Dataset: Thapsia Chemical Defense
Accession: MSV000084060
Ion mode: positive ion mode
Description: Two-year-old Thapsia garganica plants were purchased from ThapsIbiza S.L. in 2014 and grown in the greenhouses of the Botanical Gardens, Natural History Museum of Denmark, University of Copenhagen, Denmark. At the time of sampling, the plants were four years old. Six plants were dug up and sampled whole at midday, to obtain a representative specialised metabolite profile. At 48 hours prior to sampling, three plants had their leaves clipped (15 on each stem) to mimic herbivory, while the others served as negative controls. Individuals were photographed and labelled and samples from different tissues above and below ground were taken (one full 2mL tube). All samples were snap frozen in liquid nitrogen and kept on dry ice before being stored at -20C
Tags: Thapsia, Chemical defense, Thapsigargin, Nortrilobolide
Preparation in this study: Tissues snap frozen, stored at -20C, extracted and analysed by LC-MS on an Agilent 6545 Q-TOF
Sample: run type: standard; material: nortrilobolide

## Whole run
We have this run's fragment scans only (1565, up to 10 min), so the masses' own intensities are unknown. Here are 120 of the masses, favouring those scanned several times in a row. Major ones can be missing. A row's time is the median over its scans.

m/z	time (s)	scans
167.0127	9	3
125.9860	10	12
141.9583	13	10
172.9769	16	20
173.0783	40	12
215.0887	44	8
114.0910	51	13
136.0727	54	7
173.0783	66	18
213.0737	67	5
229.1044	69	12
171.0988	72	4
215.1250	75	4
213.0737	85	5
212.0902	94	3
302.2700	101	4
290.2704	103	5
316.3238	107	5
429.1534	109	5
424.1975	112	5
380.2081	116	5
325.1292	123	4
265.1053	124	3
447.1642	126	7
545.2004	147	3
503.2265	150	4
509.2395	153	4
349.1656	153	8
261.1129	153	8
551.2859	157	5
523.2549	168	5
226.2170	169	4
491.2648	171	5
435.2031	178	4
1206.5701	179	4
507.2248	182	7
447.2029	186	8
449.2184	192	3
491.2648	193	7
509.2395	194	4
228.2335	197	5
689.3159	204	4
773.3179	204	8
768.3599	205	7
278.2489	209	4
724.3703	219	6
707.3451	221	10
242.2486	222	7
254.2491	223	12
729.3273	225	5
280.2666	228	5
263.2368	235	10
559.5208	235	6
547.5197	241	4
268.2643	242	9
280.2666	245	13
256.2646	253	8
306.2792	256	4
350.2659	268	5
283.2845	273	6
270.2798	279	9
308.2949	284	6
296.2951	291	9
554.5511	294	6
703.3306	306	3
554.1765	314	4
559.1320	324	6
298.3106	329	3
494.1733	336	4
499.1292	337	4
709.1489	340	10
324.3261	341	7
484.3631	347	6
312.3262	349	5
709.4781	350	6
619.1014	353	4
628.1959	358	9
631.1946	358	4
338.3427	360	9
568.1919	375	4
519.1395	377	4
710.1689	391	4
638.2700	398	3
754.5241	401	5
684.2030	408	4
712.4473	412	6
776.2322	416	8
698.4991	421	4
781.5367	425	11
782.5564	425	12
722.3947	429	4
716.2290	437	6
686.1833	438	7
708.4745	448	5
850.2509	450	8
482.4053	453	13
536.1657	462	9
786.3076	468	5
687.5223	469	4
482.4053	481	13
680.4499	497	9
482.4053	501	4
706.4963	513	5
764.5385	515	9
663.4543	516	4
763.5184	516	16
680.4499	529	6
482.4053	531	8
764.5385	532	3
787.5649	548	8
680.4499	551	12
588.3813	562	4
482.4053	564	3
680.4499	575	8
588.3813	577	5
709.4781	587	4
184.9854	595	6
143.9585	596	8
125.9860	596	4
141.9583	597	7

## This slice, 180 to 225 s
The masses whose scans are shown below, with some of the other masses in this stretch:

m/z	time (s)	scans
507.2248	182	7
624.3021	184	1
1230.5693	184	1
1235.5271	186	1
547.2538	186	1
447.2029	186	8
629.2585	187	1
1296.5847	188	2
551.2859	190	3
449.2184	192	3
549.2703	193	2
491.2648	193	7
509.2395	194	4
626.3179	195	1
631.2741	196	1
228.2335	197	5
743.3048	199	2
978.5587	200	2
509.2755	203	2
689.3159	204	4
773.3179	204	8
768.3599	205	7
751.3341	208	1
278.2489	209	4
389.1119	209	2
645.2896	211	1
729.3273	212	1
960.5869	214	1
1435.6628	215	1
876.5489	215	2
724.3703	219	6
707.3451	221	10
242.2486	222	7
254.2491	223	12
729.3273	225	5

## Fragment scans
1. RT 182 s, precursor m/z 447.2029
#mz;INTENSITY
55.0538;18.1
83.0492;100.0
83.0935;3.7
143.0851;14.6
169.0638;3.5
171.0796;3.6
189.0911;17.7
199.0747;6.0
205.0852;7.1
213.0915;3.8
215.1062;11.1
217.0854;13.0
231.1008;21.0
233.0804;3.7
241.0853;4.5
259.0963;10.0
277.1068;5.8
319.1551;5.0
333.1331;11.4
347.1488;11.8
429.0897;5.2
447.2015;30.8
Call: Tentative composition C24H31O8+. Confidence 0.81.
Assigned peaks: 447.2015 C24H31O8+ (precursor); 347.1488 C19H23O6+; 333.1331 C18H21O6+; 319.1551 C18H23O5+; 277.1068 C15H17O5+; 259.0963 C15H15O4+; 241.0853 C15H13O3+; 231.1008 C14H15O3+; 217.0854 C13H13O3+; 215.1062 C14H15O2+; 205.0852 C12H13O3+; 199.0747 C13H11O2+; 189.0911 C12H13O2+; 143.0851 C11H11+; 83.0492 C5H7O+; 55.0538 C4H7+

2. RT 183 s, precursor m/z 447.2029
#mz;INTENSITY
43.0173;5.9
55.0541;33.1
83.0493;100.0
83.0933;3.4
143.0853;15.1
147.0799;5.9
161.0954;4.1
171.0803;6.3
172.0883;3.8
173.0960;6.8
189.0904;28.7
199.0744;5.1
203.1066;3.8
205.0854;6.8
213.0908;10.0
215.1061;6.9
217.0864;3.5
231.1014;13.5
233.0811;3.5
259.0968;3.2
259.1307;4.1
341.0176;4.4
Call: Level 3: related to the [M+H]+ ion of Tifruticin, desoxy-3-dehydro-15-hydroxy, C=C1C(=O)OC2C=C(CO)C(=O)C=CC(C)(O)CC(OC(=O)C(C)=CC)C12, with +C4H6O (+70.0419 Da). Formula C24H30O8, [M+H]+. Treat the relationship as a lead only.
Assigned peaks: 259.1307 C16H19O3+; 259.0968 C15H15O4+; 231.1014 C14H15O3+; 217.0864 C13H13O3+; 215.1061 C14H15O2+; 213.0908 C14H13O2+; 205.0854 C12H13O3+; 203.1066 C13H15O2+; 199.0744 C13H11O2+; 189.0904 C12H13O2+; 171.0803 C12H11O+; 161.0954 C11H13O+; 143.0853 C11H11+; 83.0493 C5H7O+; 55.0541 C4H7+

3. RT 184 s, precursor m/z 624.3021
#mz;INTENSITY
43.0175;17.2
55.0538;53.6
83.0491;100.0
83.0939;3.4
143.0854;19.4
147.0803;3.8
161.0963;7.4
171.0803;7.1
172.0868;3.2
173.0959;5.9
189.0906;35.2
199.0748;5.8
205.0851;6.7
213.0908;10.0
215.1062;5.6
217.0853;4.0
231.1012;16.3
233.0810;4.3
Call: Likely formula C31H42O12 ([M+NH4]+, ion C31H46NO12+). Confidence 0.92.
Assigned peaks: 233.0810 C13H13O4+; 231.1012 C14H15O3+; 217.0853 C13H13O3+; 215.1062 C14H15O2+; 213.0908 C14H13O2+; 205.0851 C12H13O3+; 199.0748 C13H11O2+; 189.0906 C12H13O2+; 173.0959 C12H13O+; 171.0803 C12H11O+; 161.0963 C11H13O+; 143.0854 C11H11+; 83.0491 C5H7O+; 55.0538 C4H7+; 43.0175 C2H3O+

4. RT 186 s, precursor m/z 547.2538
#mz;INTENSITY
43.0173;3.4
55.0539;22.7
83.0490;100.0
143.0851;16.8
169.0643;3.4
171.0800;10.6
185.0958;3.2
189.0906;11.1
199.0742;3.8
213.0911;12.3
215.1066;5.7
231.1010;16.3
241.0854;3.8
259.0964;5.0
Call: Tentative composition C29H39O10+. Confidence 0.57.
Assigned peaks: 259.0964 C15H15O4+; 231.1010 C14H15O3+; 215.1066 C14H15O2+; 213.0911 C14H13O2+; 189.0906 C12H13O2+; 171.0800 C12H11O+; 143.0851 C11H11+; 83.0490 C5H7O+; 55.0539 C4H7+

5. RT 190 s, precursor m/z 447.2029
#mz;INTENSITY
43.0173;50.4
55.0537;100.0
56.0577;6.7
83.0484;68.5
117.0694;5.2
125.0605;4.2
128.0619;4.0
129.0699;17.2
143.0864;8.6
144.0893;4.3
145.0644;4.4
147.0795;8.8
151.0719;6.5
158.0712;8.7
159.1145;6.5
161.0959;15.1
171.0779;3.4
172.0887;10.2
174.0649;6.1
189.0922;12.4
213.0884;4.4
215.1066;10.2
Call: Likely formula C24H30O8 ([M+H]+, ion C24H31O8+). Confidence 0.91.
Assigned peaks: 215.1066 C14H15O2+; 172.0887 C12H12O+•; 161.0959 C11H13O+; 147.0795 C10H11O+; 145.0644 C10H9O+; 143.0864 C11H11+; 129.0699 C10H9+; 125.0605 C7H9O2+; 117.0694 C9H9+; 83.0484 C5H7O+; 55.0537 C4H7+; 43.0173 C2H3O+

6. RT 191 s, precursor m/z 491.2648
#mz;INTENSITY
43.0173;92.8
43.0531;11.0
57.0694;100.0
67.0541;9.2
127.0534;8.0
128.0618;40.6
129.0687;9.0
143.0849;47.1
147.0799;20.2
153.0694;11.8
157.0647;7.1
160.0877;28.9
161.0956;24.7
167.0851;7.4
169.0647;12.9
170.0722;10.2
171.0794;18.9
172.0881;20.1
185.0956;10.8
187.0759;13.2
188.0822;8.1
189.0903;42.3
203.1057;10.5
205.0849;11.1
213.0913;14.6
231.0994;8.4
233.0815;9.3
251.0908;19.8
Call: The ion is C27H39O8+. Confidence 0.93.
Assigned peaks: 251.0908 C13H15O5+; 233.0815 C13H13O4+; 231.0994 C14H15O3+; 213.0913 C14H13O2+; 205.0849 C12H13O3+; 203.1057 C13H15O2+; 189.0903 C12H13O2+; 187.0759 C12H11O2+; 185.0956 C13H13O+; 172.0881 C12H12O+•; 171.0794 C12H11O+; 170.0722 C12H10O+•; 169.0647 C12H9O+; 167.0851 C13H11+; 161.0956 C11H13O+; 160.0877 C11H12O+•; 157.0647 C11H9O+; 153.0694 C12H9+; 147.0799 C10H11O+; 143.0849 C11H11+; 129.0687 C10H9+; 128.0618 C10H8+•; 127.0534 C10H7+; 67.0541 C5H7+; 57.0694 C4H9+; 43.0531 C3H7+; 43.0173 C2H3O+

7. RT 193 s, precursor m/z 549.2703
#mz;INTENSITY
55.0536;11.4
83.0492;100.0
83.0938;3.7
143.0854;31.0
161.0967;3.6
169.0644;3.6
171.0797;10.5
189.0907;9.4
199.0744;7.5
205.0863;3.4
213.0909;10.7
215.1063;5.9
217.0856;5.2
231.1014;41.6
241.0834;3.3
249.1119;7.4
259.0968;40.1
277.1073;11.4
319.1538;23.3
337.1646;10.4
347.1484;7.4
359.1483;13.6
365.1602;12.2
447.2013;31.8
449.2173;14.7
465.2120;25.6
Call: Likely formula C29H40O10 ([M+H]+, ion C29H41O10+). Confidence 0.82. Likely class: Prenol lipids.
Assigned peaks: 465.2120 C24H33O9+; 449.2173 C24H33O8+; 447.2013 C24H31O8+; 365.1602 C19H25O7+; 359.1483 C20H23O6+; 347.1484 C19H23O6+; 337.1646 C18H25O6+; 319.1538 C18H23O5+; 277.1073 C15H17O5+; 259.0968 C15H15O4+; 249.1119 C14H17O4+; 231.1014 C14H15O3+; 217.0856 C13H13O3+; 215.1063 C14H15O2+; 213.0909 C14H13O2+; 199.0744 C13H11O2+; 189.0907 C12H13O2+; 171.0797 C12H11O+; 143.0854 C11H11+; 83.0492 C5H7O+; 55.0536 C4H7+

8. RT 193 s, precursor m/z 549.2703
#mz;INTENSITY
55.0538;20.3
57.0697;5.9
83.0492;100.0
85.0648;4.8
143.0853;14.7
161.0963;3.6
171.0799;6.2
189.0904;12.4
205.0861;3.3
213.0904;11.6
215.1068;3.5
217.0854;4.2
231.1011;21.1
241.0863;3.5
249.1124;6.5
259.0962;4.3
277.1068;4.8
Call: The ion is C29H41O10+. Confidence 0.98. Likely class: Prenol lipids.
Assigned peaks: 277.1068 C15H17O5+; 259.0962 C15H15O4+; 249.1124 C14H17O4+; 231.1011 C14H15O3+; 217.0854 C13H13O3+; 213.0904 C14H13O2+; 189.0904 C12H13O2+; 171.0799 C12H11O+; 143.0853 C11H11+; 85.0648 C5H9O+; 83.0492 C5H7O+; 57.0697 C4H9+; 55.0538 C4H7+

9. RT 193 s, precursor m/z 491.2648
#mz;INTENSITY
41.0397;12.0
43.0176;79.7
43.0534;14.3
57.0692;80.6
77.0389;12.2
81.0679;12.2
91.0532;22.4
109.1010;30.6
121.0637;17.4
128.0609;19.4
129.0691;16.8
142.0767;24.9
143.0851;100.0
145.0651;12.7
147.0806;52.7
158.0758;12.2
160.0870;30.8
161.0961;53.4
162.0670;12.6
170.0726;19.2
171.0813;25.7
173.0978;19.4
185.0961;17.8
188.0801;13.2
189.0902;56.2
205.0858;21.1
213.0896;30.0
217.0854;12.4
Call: The ion is C27H39O8+. Confidence 0.93.
Assigned peaks: 217.0854 C13H13O3+; 213.0896 C14H13O2+; 205.0858 C12H13O3+; 189.0902 C12H13O2+; 185.0961 C13H13O+; 171.0813 C12H11O+; 170.0726 C12H10O+•; 162.0670 C10H10O2+•; 161.0961 C11H13O+; 160.0870 C11H12O+•; 147.0806 C10H11O+; 145.0651 C10H9O+; 143.0851 C11H11+; 142.0767 C11H10+•; 129.0691 C10H9+; 128.0609 C10H8+•; 121.0637 C8H9O+; 109.1010 C8H13+; 91.0532 C7H7+; 77.0389 C6H5+; 57.0692 C4H9+; 43.0534 C3H7+; 43.0176 C2H3O+

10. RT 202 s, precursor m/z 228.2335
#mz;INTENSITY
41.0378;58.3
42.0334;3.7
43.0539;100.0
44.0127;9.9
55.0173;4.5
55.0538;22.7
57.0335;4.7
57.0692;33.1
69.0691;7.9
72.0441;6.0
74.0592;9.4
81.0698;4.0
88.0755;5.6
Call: Tentative composition C14H30NO+. This scan alone may not settle the call. Confidence 0.62.
Assigned peaks: 88.0755 C4H10NO+; 74.0592 C3H8NO+; 72.0441 C3H6NO+; 69.0691 C5H9+; 57.0692 C4H9+; 57.0335 C3H5O+; 55.0538 C4H7+; 55.0173 C3H3O+; 44.0127 CH2NO+; 43.0539 C3H7+; 41.0378 C3H5+

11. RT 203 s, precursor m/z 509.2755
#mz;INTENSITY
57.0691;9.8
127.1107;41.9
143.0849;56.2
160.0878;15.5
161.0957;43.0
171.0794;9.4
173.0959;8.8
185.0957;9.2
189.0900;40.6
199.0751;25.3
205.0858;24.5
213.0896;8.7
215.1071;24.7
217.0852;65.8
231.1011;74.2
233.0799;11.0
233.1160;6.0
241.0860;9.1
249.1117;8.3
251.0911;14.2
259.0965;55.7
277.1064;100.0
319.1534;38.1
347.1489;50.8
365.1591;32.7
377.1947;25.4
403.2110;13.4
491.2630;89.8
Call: Likely formula C27H40O9 ([M+H]+, ion C27H41O9+). Confidence 0.96.
Assigned peaks: 491.2630 C27H39O8+; 403.2110 C23H31O6+; 377.1947 C21H29O6+; 365.1591 C19H25O7+; 347.1489 C19H23O6+; 319.1534 C18H23O5+; 277.1064 C15H17O5+; 259.0965 C15H15O4+; 251.0911 C13H15O5+; 249.1117 C14H17O4+; 241.0860 C15H13O3+; 233.1160 C14H17O3+; 233.0799 C13H13O4+; 231.1011 C14H15O3+; 217.0852 C13H13O3+; 215.1071 C14H15O2+; 213.0896 C14H13O2+; 205.0858 C12H13O3+; 199.0751 C13H11O2+; 189.0900 C12H13O2+; 185.0957 C13H13O+; 173.0959 C12H13O+; 171.0794 C12H11O+; 161.0957 C11H13O+; 160.0878 C11H12O+•; 143.0849 C11H11+; 127.1107 C8H15O+; 57.0691 C4H9+

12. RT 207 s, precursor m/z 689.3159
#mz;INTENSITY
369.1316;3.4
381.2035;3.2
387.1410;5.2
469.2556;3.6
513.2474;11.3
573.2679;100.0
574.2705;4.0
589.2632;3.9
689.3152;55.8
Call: Likely formula C34H50O13 ([M+Na]+, ion C34H50NaO13+). Confidence 0.99. Likely class: Carboxylic acids and derivatives.

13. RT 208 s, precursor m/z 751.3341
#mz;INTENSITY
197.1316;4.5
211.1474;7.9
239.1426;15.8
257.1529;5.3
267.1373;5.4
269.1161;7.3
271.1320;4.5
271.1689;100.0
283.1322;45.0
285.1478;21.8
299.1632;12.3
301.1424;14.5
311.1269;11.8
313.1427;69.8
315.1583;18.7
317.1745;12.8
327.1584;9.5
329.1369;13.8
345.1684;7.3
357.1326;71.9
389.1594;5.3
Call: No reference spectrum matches. Ranked ion formulas (unconfirmed): C34H55O18+, score 0.13; C41H51O13+, score 0.11.

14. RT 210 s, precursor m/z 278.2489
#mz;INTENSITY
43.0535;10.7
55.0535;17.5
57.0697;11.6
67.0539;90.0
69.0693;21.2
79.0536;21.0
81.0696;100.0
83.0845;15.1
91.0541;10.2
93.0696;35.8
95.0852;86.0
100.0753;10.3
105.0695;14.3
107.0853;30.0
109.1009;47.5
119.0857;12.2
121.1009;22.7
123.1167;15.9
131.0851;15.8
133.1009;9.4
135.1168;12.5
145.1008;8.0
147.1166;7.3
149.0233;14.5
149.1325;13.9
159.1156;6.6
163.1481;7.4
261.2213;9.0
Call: Probably FA 18:3 amide, C18H31NO, as [M+H]+. Confidence 0.72.
Assigned peaks: 261.2213 C18H29O+; 163.1481 C12H19+; 149.1325 C11H17+; 147.1166 C11H15+; 145.1008 C11H13+; 135.1168 C10H15+; 133.1009 C10H13+; 131.0851 C10H11+; 123.1167 C9H15+; 121.1009 C9H13+; 119.0857 C9H11+; 109.1009 C8H13+; 107.0853 C8H11+; 105.0695 C8H9+; 100.0753 C5H10NO+; 95.0852 C7H11+; 93.0696 C7H9+; 91.0541 C7H7+; 83.0845 C6H11+; 81.0696 C6H9+; 79.0536 C6H7+; 69.0693 C5H9+; 67.0539 C5H7+; 57.0697 C4H9+; 55.0535 C4H7+; 43.0535 C3H7+

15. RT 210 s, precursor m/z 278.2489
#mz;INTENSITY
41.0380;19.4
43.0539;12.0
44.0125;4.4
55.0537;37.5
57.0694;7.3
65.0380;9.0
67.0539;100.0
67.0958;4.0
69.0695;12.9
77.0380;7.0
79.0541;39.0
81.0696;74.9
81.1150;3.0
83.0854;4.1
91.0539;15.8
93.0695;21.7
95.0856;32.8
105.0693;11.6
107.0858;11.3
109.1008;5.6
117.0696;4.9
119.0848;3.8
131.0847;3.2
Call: The ion is C18H32NO+. Confidence 0.98.
Assigned peaks: 117.0696 C9H9+; 109.1008 C8H13+; 107.0858 C8H11+; 105.0693 C8H9+; 95.0856 C7H11+; 93.0695 C7H9+; 91.0539 C7H7+; 83.0854 C6H11+; 81.0696 C6H9+; 79.0541 C6H7+; 77.0380 C6H5+; 69.0695 C5H9+; 67.0539 C5H7+; 65.0380 C5H5+; 57.0694 C4H9+; 55.0537 C4H7+; 44.0125 CH2NO+; 43.0539 C3H7+; 41.0380 C3H5+

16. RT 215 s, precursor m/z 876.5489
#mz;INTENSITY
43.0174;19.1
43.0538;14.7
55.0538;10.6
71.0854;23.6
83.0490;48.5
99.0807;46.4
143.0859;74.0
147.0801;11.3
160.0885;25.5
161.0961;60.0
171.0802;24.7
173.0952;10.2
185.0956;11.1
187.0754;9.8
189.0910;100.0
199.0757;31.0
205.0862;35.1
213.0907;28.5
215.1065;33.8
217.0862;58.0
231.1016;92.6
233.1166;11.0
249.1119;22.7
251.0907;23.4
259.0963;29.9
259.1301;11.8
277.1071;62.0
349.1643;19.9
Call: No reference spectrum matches. No formula scored well. Small ions: 143.0859 C11H11+, 71.0854 C5H11+, 55.0538 C4H7+, 43.0538 C3H7+, 43.0174 C2H3O+.

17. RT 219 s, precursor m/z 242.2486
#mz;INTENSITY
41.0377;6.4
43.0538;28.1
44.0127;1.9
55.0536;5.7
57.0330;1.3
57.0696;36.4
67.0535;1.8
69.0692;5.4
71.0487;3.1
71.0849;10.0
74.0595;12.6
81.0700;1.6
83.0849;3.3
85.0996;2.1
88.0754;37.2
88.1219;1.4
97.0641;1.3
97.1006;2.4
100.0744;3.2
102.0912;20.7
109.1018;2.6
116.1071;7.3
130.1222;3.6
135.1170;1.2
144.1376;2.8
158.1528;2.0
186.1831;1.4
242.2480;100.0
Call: Tentatively Pentadecanamide, CCCCCCCCCCCCCCC(N)=O or a related isomer (C15H31NO, [M+H]+). Confidence 0.52. Likely class: Fatty Acyls.
Assigned peaks: 242.2480 C15H32NO+ (precursor); 158.1528 C9H20NO+; 144.1376 C8H18NO+; 130.1222 C7H16NO+; 116.1071 C6H14NO+; 109.1018 C8H13+; 102.0912 C5H12NO+; 100.0744 C5H10NO+; 97.1006 C7H13+; 88.0754 C4H10NO+; 83.0849 C6H11+; 81.0700 C6H9+; 74.0595 C3H8NO+; 71.0849 C5H11+; 71.0487 C4H7O+; 69.0692 C5H9+; 67.0535 C5H7+; 57.0696 C4H9+; 55.0536 C4H7+; 44.0127 CH2NO+; 43.0538 C3H7+; 41.0377 C3H5+
Ranked candidates for C15H31NO [M+H]+: Pentadecanamide, CCCCCCCCCCCCCCC(N)=O, p=0.29; none of these, p=0.71

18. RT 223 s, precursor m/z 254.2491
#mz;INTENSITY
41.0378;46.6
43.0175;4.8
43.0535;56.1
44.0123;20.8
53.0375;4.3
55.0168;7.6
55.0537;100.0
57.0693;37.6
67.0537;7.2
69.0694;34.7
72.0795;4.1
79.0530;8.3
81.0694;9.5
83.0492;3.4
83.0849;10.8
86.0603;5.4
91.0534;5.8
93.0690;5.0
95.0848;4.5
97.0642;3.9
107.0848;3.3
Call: The ion is C16H32NO+. Confidence 1.00.
Assigned peaks: 95.0848 C7H11+; 93.0690 C7H9+; 91.0534 C7H7+; 86.0603 C4H8NO+; 83.0849 C6H11+; 81.0694 C6H9+; 79.0530 C6H7+; 72.0795 C4H10N+; 69.0694 C5H9+; 67.0537 C5H7+; 57.0693 C4H9+; 55.0537 C4H7+; 55.0168 C3H3O+; 53.0375 C4H5+; 44.0123 CH2NO+; 43.0535 C3H7+; 43.0175 C2H3O+; 41.0378 C3H5+

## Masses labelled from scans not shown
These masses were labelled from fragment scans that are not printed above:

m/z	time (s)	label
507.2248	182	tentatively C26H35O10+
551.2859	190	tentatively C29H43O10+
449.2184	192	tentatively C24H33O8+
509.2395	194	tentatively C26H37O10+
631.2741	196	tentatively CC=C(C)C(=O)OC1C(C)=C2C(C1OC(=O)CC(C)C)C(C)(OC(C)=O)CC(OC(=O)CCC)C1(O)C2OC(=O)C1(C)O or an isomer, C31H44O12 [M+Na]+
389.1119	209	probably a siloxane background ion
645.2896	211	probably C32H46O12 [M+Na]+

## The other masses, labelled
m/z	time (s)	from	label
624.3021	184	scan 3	probably C31H42O12 [M+NH4]+
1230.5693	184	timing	probably [2M+NH4]+ of the molecule that gives 624.3021 (C31H42O12)
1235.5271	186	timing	probably [2M+Na]+ of the molecule that gives 624.3021 (C31H42O12)
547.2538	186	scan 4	tentatively C29H39O10+
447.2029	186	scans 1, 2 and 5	probably C24H30O8 [M+H]+
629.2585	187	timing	probably [M+Na]+ of the molecule that gives 624.3021 (C31H42O12)
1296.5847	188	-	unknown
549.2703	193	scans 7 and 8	probably C29H40O10 [M+H]+
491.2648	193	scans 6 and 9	C27H39O8+
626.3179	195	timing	probably [M+NH4]+ of the molecule that gives 631.2741 (C31H44O12)
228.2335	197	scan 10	tentatively C14H30NO+
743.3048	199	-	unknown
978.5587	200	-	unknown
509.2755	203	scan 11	probably C27H40O9 [M+H]+
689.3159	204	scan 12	probably C34H50O13 [M+Na]+
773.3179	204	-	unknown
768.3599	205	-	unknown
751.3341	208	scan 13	unknown
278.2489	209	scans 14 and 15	likely FA 18:3 amide, C18H31NO [M+H]+
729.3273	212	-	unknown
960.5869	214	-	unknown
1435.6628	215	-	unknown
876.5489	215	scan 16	unknown
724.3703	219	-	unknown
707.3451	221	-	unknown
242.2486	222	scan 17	tentatively Pentadecanamide or an isomer, C15H31NO [M+H]+
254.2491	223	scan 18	C16H32NO+
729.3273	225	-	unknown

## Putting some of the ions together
- At 184 s, 4 masses probably come from one molecule, C31H42O12: 624.3021 [M+NH4]+, 629.2585 [M+Na]+, 1235.5271 [2M+Na]+ and 1230.5693 [2M+NH4]+.
- At 196 s, 2 masses probably come from one molecule, tentatively CC=C(C)C(=O)OC1C(C)=C2C(C1OC(=O)CC(C)C)C(C)(OC(C)=O)CC(OC(=O)CCC)C1(O)C2OC(=O)C1(C)O or an isomer (C31H44O12): 631.2741 [M+Na]+ and 626.3179 [M+NH4]+.